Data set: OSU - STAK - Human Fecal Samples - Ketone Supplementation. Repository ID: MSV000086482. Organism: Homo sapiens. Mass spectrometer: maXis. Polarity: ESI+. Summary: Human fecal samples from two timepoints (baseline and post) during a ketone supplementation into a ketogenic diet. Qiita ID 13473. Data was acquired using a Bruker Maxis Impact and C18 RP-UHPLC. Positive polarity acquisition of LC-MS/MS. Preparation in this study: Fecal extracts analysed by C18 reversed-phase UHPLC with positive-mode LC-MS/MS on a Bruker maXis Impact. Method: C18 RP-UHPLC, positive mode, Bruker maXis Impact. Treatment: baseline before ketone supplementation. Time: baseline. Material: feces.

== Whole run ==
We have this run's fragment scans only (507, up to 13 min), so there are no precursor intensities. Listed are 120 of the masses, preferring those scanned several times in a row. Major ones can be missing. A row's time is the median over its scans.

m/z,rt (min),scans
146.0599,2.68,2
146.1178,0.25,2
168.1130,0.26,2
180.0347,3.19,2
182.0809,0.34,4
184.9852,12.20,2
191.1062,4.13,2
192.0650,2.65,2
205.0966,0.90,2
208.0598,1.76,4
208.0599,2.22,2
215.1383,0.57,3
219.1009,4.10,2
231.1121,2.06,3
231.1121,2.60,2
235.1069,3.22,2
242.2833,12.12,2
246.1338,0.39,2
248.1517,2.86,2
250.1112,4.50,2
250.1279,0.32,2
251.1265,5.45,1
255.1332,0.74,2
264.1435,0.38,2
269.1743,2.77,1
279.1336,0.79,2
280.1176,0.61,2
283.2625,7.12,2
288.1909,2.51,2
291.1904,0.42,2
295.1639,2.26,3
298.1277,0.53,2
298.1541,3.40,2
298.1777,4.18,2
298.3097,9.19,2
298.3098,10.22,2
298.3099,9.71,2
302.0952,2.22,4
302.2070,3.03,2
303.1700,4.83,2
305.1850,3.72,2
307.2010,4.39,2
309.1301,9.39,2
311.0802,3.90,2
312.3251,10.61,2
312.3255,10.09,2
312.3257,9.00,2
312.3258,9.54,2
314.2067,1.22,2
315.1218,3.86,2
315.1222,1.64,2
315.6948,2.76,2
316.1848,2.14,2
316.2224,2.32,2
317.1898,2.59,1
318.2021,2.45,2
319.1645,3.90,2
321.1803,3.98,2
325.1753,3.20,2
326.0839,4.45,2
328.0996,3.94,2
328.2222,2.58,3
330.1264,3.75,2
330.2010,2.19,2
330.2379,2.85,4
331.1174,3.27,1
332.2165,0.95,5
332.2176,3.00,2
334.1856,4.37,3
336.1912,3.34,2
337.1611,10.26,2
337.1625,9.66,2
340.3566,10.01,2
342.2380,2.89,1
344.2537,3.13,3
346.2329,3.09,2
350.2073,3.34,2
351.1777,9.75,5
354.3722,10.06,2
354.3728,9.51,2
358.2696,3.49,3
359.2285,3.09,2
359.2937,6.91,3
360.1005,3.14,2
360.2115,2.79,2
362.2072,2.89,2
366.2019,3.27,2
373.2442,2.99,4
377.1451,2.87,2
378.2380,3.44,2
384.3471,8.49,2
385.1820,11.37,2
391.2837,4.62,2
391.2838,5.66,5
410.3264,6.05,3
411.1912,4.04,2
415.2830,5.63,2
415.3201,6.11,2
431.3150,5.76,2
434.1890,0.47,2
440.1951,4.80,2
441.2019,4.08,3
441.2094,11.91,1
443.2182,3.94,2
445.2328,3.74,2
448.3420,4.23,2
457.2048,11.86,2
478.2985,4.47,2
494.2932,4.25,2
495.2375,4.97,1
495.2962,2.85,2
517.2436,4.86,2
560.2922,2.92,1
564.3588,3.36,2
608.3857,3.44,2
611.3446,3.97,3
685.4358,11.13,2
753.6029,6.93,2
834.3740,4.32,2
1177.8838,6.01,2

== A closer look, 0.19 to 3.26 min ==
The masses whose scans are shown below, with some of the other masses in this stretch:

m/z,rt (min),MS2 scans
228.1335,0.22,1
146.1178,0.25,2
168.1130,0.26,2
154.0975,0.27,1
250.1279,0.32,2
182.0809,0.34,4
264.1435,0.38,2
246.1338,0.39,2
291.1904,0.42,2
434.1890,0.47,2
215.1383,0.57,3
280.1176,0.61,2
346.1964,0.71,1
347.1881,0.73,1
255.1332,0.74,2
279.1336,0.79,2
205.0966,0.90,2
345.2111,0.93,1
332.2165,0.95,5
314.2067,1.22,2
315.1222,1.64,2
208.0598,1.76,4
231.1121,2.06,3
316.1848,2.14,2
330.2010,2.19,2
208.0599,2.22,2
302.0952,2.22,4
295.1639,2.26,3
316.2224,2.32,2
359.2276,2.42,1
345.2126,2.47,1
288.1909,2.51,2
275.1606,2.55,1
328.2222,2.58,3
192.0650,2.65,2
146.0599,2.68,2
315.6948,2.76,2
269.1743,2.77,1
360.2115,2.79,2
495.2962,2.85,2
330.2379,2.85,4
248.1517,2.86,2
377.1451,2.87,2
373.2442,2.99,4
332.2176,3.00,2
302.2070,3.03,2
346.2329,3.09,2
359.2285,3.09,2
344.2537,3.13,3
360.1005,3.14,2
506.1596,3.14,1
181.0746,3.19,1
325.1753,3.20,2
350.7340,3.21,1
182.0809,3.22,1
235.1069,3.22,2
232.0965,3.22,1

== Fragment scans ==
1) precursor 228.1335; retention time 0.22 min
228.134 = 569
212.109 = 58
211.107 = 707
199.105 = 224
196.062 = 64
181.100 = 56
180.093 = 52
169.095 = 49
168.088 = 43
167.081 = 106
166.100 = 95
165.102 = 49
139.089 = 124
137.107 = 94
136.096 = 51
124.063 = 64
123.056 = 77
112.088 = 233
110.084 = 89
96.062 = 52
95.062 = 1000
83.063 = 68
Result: Tentative composition C10H18N3O3+. The call may need more than this one scan.

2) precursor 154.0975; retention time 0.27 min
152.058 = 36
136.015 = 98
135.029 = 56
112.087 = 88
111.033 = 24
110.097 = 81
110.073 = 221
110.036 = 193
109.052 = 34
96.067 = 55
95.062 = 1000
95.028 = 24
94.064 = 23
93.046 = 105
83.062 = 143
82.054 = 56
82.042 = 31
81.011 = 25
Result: Small ions: 112.087 C5H10N3+, 110.097 C7H12N+.

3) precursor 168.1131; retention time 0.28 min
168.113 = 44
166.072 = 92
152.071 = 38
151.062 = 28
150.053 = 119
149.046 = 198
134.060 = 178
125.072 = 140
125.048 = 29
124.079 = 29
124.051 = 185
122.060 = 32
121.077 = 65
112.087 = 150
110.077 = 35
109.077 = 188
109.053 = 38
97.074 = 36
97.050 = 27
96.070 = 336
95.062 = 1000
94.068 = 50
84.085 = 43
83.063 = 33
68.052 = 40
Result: The ion is C8H14N3O+. A better scan would help confirm this. Much of the strong signal is not assigned to this ion.

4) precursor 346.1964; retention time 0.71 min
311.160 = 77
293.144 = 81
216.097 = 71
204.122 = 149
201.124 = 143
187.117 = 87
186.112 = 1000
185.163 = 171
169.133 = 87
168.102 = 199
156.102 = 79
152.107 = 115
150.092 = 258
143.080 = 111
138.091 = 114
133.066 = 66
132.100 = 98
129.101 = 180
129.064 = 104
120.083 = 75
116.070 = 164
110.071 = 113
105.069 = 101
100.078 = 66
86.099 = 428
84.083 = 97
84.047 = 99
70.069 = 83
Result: Tentative composition C15H28N3O6+.
Peak assignments:
m/z 311.160 C15H23N2O5+ (loss of H2O + NH3)
m/z 216.097 C8H14N3O4+
m/z 204.122 C9H18NO4+
m/z 201.124 C9H17N2O3+
m/z 186.112 C9H16NO3+
m/z 169.133 C9H17N2O+
m/z 168.102 C9H14NO2+
m/z 156.102 C8H14NO2+
m/z 152.107 C9H14NO+
m/z 150.092 C9H12NO+
m/z 138.091 C8H12NO+
m/z 133.066 C9H9O+
m/z 110.071 C5H8N3+
m/z 105.069 C8H9+

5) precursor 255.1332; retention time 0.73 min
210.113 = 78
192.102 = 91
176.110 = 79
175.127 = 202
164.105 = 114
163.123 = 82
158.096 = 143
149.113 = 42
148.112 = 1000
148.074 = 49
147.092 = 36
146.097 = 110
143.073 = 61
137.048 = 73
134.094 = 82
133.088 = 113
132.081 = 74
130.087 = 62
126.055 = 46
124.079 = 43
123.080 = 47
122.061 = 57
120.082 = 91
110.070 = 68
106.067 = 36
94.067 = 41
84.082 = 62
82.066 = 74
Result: Likely formula C12H18N2O4 ([M+H]+, ion C12H19N2O4+).
Peak assignments:
m/z 210.113 C11H16NO3+ (loss of CH3NO)
m/z 192.102 C11H14NO2+ (loss of CH5NO2)
m/z 163.123 C10H15N2+ (loss of C2H4O4)
m/z 158.096 C11H12N+
m/z 148.112 C10H14N+
m/z 146.097 C10H12N+
m/z 133.088 C9H11N+•
m/z 132.081 C9H10N+
m/z 126.055 C6H8NO2+
m/z 123.080 C8H11O+

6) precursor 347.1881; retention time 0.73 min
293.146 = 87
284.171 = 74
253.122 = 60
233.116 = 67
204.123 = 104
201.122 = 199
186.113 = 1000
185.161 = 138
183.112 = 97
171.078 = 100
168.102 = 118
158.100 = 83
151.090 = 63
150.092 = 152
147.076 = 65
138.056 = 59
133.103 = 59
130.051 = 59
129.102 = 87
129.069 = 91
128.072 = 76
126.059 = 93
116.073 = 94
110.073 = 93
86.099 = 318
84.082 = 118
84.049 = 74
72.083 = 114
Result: Small ions: 150.092 C9H12NO+, 147.076 C5H11N2O3+.

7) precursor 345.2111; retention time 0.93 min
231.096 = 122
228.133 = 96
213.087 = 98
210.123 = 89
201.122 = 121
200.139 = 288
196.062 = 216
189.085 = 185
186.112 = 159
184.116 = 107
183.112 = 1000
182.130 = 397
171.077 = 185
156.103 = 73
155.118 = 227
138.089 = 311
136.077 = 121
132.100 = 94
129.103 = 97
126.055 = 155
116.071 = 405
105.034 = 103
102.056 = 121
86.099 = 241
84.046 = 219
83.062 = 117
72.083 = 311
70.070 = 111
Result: [M+H]+ of C15H28N4O5; a weak lead is Gln-Val-Val, CC(C)C(NC(=O)C(NC(=O)C(N)CCC(N)=O)C(C)C)C(=O)O or something close to it.
Structure candidates for C15H28N4O5 [M+H]+, most likely first:
Gln-Val-Val, CC(C)C(NC(=O)C(NC(=O)C(N)CCC(N)=O)C(C)C)C(=O)O (39%)
something else (61%)
Peak assignments:
m/z 228.133 C10H18N3O3+
m/z 213.087 C9H13N2O4+
m/z 210.123 C10H16N3O2+
m/z 200.139 C9H18N3O2+
m/z 186.112 C9H16NO3+
m/z 183.112 C9H15N2O2+
m/z 182.130 C9H16N3O+
m/z 171.077 C7H11N2O3+
m/z 156.103 C8H14NO2+
m/z 155.118 C8H15N2O+
m/z 138.089 C6H10N4+•
m/z 129.103 C6H13N2O+
m/z 126.055 C6H8NO2+
m/z 116.071 C5H10NO2+
m/z 105.034 C7H5O+

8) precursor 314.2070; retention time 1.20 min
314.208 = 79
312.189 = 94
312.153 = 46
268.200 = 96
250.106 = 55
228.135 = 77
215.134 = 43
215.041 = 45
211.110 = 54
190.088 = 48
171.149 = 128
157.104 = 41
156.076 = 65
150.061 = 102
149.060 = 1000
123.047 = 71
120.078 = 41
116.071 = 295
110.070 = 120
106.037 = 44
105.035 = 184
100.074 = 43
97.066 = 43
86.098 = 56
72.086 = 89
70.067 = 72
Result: Tentative composition C15H28N3O4+. The call may need more than this one scan.
Structure candidates for C15H27N3O4 [M+H]+, most likely first:
Val-Val-Pro, CC(C)C(N)C(=O)NC(C(=O)N1CCCC1C(=O)O)C(C)C (12%)
something else (88%)
Peak assignments:
m/z 314.208 C15H28N3O4+ (precursor)
m/z 228.135 C10H18N3O3+ (loss of C5H10O)
m/z 171.149 C9H19N2O+
m/z 156.076 C6H10N3O2+
m/z 149.060 C9H9O2+
m/z 116.071 C5H10NO2+
m/z 110.070 C5H8N3+
m/z 97.066 C6H9O+

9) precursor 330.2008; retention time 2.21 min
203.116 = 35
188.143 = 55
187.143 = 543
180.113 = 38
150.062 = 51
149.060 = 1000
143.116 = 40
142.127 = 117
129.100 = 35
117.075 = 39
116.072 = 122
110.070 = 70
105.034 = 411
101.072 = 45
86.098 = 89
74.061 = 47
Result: Tentative composition C15H28N3O5+. The call may need more than this one scan.
Peak assignments:
m/z 188.143 C13H18N+
m/z 187.143 C9H19N2O2+
m/z 149.060 C9H9O2+
m/z 105.034 C7H5O+
m/z 74.061 C3H8NO+

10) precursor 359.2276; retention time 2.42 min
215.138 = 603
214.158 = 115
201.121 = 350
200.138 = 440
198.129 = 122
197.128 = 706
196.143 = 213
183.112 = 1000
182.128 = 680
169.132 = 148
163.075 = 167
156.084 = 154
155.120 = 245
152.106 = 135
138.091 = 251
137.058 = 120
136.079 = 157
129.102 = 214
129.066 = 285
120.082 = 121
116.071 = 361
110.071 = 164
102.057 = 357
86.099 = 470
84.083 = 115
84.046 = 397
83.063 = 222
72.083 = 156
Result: [M+H]+ of C16H30N4O5; a weak lead is Gln-Val-Leu, CC(C)CC(NC(=O)C(NC(=O)C(N)CCC(N)=O)C(C)C)C(=O)O or something close to it.
Structure candidates for C16H30N4O5 [M+H]+, most likely first:
Gln-Val-Leu, CC(C)CC(NC(=O)C(NC(=O)C(N)CCC(N)=O)C(C)C)C(=O)O (28%)
Gln-Val-Ile, CCC(C)C(NC(=O)C(NC(=O)C(N)CCC(N)=O)C(C)C)C(=O)O (8%)
something else (64%)
Peak assignments:
m/z 215.138 C10H19N2O3+
m/z 200.138 C9H18N3O2+
m/z 197.128 C10H17N2O2+
m/z 183.112 C9H15N2O2+
m/z 182.128 C9H16N3O+
m/z 163.075 C10H11O2+
m/z 152.106 C9H14NO+
m/z 138.091 C8H12NO+
m/z 137.058 C6H7N3O+•
m/z 129.102 C6H13N2O+
m/z 129.066 C5H9N2O2+
m/z 120.082 C8H10N+
m/z 116.071 C5H10NO2+
m/z 110.071 C5H8N3+

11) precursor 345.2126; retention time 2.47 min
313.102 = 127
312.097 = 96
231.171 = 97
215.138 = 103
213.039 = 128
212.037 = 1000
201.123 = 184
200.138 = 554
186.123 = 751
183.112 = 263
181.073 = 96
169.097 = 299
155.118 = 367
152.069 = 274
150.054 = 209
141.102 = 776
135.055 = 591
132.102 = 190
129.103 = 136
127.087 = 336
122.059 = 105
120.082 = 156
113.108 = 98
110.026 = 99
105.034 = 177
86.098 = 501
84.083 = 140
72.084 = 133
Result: Likely formula C15H28N4O5 ([M+H]+, ion C15H29N4O5+). A better scan would help confirm this.
Structure candidates for C15H28N4O5 [M+H]+, most likely first:
Asn-Val-Leu, CC(C)CC(NC(=O)C(NC(=O)C(N)CC(N)=O)C(C)C)C(=O)O (17%)
Asn-Val-Ile, CCC(C)C(NC(=O)C(NC(=O)C(N)CC(N)=O)C(C)C)C(=O)O (5%)
something else (78%)
Peak assignments:
m/z 231.171 C11H23N2O3+
m/z 215.138 C10H19N2O3+
m/z 201.123 C9H17N2O3+
m/z 200.138 C9H18N3O2+
m/z 186.123 C8H16N3O2+
m/z 181.073 C7H9N4O2+
m/z 169.097 C8H13N2O2+
m/z 155.118 C8H15N2O+
m/z 152.069 C6H8N4O+•
m/z 150.054 C8H8NO2+
m/z 141.102 C7H13N2O+
m/z 135.055 C7H7N2O+
m/z 132.102 C6H14NO2+
m/z 129.103 C6H13N2O+
m/z 127.087 C6H11N2O+
m/z 122.059 C7H8NO+
m/z 105.034 C7H5O+

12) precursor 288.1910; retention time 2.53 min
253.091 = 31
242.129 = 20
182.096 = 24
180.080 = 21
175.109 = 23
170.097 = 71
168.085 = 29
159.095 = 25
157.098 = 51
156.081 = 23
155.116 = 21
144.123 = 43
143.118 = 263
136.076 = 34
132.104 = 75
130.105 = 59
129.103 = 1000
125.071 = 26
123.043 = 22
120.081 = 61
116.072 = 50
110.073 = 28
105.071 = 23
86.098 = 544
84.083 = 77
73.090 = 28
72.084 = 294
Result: The ion is C13H26N3O4+. A better scan would help confirm this.

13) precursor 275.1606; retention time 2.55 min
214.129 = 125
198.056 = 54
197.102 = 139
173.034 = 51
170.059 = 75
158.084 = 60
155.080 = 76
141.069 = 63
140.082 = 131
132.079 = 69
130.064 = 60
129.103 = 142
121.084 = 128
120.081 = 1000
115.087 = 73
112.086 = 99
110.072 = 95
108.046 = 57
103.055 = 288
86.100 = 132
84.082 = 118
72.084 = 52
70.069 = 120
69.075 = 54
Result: Losses from the precursor: C6H10O4 to 129.103. Small ions: 129.103 C6H13N2O+, 115.087 C5H11N2O+.

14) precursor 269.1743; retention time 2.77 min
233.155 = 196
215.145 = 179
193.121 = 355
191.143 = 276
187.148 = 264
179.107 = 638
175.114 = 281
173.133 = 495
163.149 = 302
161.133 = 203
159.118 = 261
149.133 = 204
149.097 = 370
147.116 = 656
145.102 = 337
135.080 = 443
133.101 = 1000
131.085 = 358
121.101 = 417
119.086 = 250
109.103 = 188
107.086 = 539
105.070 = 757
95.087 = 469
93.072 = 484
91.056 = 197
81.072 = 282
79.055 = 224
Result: Losses from the precursor: 2 H2O to 233.155. Small ions: 163.149 C12H19+, 161.133 C12H17+, 149.133 C11H17+, 147.116 C11H15+, 133.101 C10H13+, 121.101 C9H13+, 119.086 C9H11+, 107.086 C8H11+, 105.070 C8H9+.

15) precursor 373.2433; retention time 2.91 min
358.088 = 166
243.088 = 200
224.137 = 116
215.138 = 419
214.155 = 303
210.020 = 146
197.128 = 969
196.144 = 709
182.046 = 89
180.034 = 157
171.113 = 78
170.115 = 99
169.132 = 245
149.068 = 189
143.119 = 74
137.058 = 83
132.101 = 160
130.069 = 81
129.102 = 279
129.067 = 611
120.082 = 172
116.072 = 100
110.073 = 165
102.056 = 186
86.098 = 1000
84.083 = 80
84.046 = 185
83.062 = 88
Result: Likely formula C17H32N4O5 ([M+H]+, ion C17H33N4O5+).
Peak assignments:
m/z 215.138 C10H19N2O3+
m/z 214.155 C10H20N3O2+
m/z 197.128 C10H17N2O2+
m/z 196.144 C10H18N3O+
m/z 171.113 C8H15N2O2+
m/z 129.102 C6H13N2O+
m/z 129.067 C5H9N2O2+
m/z 120.082 C8H10N+
m/z 102.056 C4H8NO2+

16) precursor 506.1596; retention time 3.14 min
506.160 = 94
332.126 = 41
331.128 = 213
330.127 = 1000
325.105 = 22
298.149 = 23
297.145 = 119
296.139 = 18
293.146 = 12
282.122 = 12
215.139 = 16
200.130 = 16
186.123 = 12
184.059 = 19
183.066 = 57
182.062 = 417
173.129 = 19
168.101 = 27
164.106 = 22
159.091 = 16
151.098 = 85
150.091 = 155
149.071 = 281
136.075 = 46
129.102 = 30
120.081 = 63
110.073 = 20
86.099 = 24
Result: Likely formula C23H27N3O8S ([M+H]+, ion C23H28N3O8S+).
Peak assignments:
m/z 506.160 C23H28N3O8S+ (precursor)
m/z 332.126 C13H22N3O5S+
m/z 330.127 C17H20N3O2S+
m/z 297.145 C14H21N2O5+
m/z 182.062 C9H12NOS+
m/z 150.091 C9H12NO+
m/z 149.071 C8H9N2O+
m/z 136.075 C8H10NO+
m/z 120.081 C8H10N+

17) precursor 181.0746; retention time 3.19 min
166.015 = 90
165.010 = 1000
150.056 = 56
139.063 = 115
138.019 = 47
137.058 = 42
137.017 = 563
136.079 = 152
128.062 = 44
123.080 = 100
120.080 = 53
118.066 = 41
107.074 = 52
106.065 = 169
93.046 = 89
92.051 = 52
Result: Small ions: 106.065 C7H8N+.

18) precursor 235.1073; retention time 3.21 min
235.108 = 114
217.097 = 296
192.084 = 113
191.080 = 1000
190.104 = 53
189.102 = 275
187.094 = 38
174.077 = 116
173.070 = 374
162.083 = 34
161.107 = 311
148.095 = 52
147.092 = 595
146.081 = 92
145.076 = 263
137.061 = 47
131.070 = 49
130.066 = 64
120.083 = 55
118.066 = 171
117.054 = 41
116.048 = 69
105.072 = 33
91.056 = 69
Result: The ion is C12H15N2O3+.
Peak assignments:
m/z 235.108 C12H15N2O3+ (precursor)
m/z 217.097 C12H13N2O2+ (loss of H2O)
m/z 189.102 C11H13N2O+ (loss of CH2O2)
m/z 161.107 C10H13N2+ (loss of C2H2O3)
m/z 147.092 C9H11N2+ (loss of C3H4O3)
m/z 145.076 C9H9N2+ (loss of C3H6O3)
m/z 131.070 C6H11O3+
m/z 130.066 C9H8N+
m/z 118.066 C8H8N+
m/z 117.054 C5H9O3+

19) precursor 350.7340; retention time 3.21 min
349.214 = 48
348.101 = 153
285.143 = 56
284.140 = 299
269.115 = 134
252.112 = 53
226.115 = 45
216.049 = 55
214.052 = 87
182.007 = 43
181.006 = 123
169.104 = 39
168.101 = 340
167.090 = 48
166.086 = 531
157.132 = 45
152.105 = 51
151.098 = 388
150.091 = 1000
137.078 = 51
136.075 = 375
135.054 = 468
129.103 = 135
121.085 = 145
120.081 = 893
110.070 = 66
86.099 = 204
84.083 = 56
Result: Small ions: 150.091 C9H12NO+, 120.081 C8H10N+. Often a marker: 120.081 (phenylalanine immonium); isomers are possible.

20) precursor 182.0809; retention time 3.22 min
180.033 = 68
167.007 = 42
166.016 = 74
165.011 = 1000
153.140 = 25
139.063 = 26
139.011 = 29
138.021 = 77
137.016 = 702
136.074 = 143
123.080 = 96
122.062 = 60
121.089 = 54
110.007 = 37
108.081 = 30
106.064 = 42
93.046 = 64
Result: Tentative composition C9H12NO3+. Much of the strong signal is not assigned to this ion.

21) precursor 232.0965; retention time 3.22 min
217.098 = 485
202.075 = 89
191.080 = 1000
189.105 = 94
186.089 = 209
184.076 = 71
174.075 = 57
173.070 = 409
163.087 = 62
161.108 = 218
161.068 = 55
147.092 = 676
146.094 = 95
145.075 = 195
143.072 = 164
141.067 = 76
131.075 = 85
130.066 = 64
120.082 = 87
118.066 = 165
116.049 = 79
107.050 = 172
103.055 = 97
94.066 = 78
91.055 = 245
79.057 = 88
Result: Tentative composition C13H14NO3+. The call may need more than this one scan. Much of the strong signal is not assigned to this ion.

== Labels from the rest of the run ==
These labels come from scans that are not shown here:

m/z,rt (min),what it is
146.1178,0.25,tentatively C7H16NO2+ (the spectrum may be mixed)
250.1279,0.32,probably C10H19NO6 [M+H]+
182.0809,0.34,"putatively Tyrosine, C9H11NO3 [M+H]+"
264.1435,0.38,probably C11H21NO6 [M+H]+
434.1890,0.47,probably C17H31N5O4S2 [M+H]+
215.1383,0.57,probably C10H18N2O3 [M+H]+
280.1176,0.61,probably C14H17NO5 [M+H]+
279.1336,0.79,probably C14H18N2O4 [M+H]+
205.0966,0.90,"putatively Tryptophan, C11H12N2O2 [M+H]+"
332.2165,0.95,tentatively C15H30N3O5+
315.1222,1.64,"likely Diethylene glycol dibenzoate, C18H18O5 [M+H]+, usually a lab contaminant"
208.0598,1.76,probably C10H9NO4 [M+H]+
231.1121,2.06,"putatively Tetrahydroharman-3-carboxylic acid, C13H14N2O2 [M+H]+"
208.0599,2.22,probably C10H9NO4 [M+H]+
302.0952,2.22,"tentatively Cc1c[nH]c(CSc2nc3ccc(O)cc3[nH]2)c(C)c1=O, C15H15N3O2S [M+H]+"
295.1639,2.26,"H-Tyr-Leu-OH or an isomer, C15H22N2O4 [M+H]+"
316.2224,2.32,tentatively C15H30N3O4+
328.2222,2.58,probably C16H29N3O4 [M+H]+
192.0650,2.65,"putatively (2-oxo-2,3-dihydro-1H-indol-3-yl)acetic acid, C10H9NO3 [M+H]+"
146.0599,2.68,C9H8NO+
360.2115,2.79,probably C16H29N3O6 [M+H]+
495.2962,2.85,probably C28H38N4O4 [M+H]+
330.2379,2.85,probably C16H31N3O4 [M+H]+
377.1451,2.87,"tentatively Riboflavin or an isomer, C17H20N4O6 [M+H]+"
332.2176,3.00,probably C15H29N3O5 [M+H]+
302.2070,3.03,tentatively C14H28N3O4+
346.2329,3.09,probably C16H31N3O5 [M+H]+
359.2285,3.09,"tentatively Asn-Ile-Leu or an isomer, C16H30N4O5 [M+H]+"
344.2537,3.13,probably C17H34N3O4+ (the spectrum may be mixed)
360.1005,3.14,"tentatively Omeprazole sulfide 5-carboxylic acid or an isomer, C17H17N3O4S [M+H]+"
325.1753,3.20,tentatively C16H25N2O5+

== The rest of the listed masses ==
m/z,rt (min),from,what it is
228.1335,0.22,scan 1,tentatively C10H18N3O3+
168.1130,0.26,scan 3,probably C8H14N3O+ (the spectrum may be mixed)
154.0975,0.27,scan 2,unlabelled
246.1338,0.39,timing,probably [M+H-H2O]+ of the molecule that gives 264.1435 (C11H21NO6)
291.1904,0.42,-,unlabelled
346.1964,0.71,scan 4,tentatively C15H28N3O6+
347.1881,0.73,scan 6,unlabelled
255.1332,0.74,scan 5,probably C12H18N2O4 [M+H]+
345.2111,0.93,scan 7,"tentatively Gln-Val-Val or an isomer, C15H28N4O5 [M+H]+"
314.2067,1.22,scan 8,tentatively C15H28N3O4+
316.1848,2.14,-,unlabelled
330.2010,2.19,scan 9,tentatively C15H28N3O5+
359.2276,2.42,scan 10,"tentatively Gln-Val-Leu or an isomer, C16H30N4O5 [M+H]+"
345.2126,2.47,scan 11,probably C15H28N4O5 [M+H]+
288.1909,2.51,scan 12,probably C13H26N3O4+
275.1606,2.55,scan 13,unlabelled
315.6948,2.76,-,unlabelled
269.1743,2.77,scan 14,unlabelled
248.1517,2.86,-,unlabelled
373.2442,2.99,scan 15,probably C17H32N4O5 [M+H]+
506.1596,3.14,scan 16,probably C23H27N3O8S [M+H]+
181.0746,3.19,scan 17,unlabelled
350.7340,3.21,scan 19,unlabelled
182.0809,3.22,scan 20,tentatively C9H12NO3+ (the spectrum may be mixed)
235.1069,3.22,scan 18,C12H15N2O3+
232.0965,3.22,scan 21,tentatively C13H14NO3+ (the spectrum may be mixed)

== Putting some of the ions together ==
- At 0.38 min, 2 masses probably come from one molecule, C11H21NO6: 264.1435 [M+H]+ and 246.1338 [M+H-H2O]+.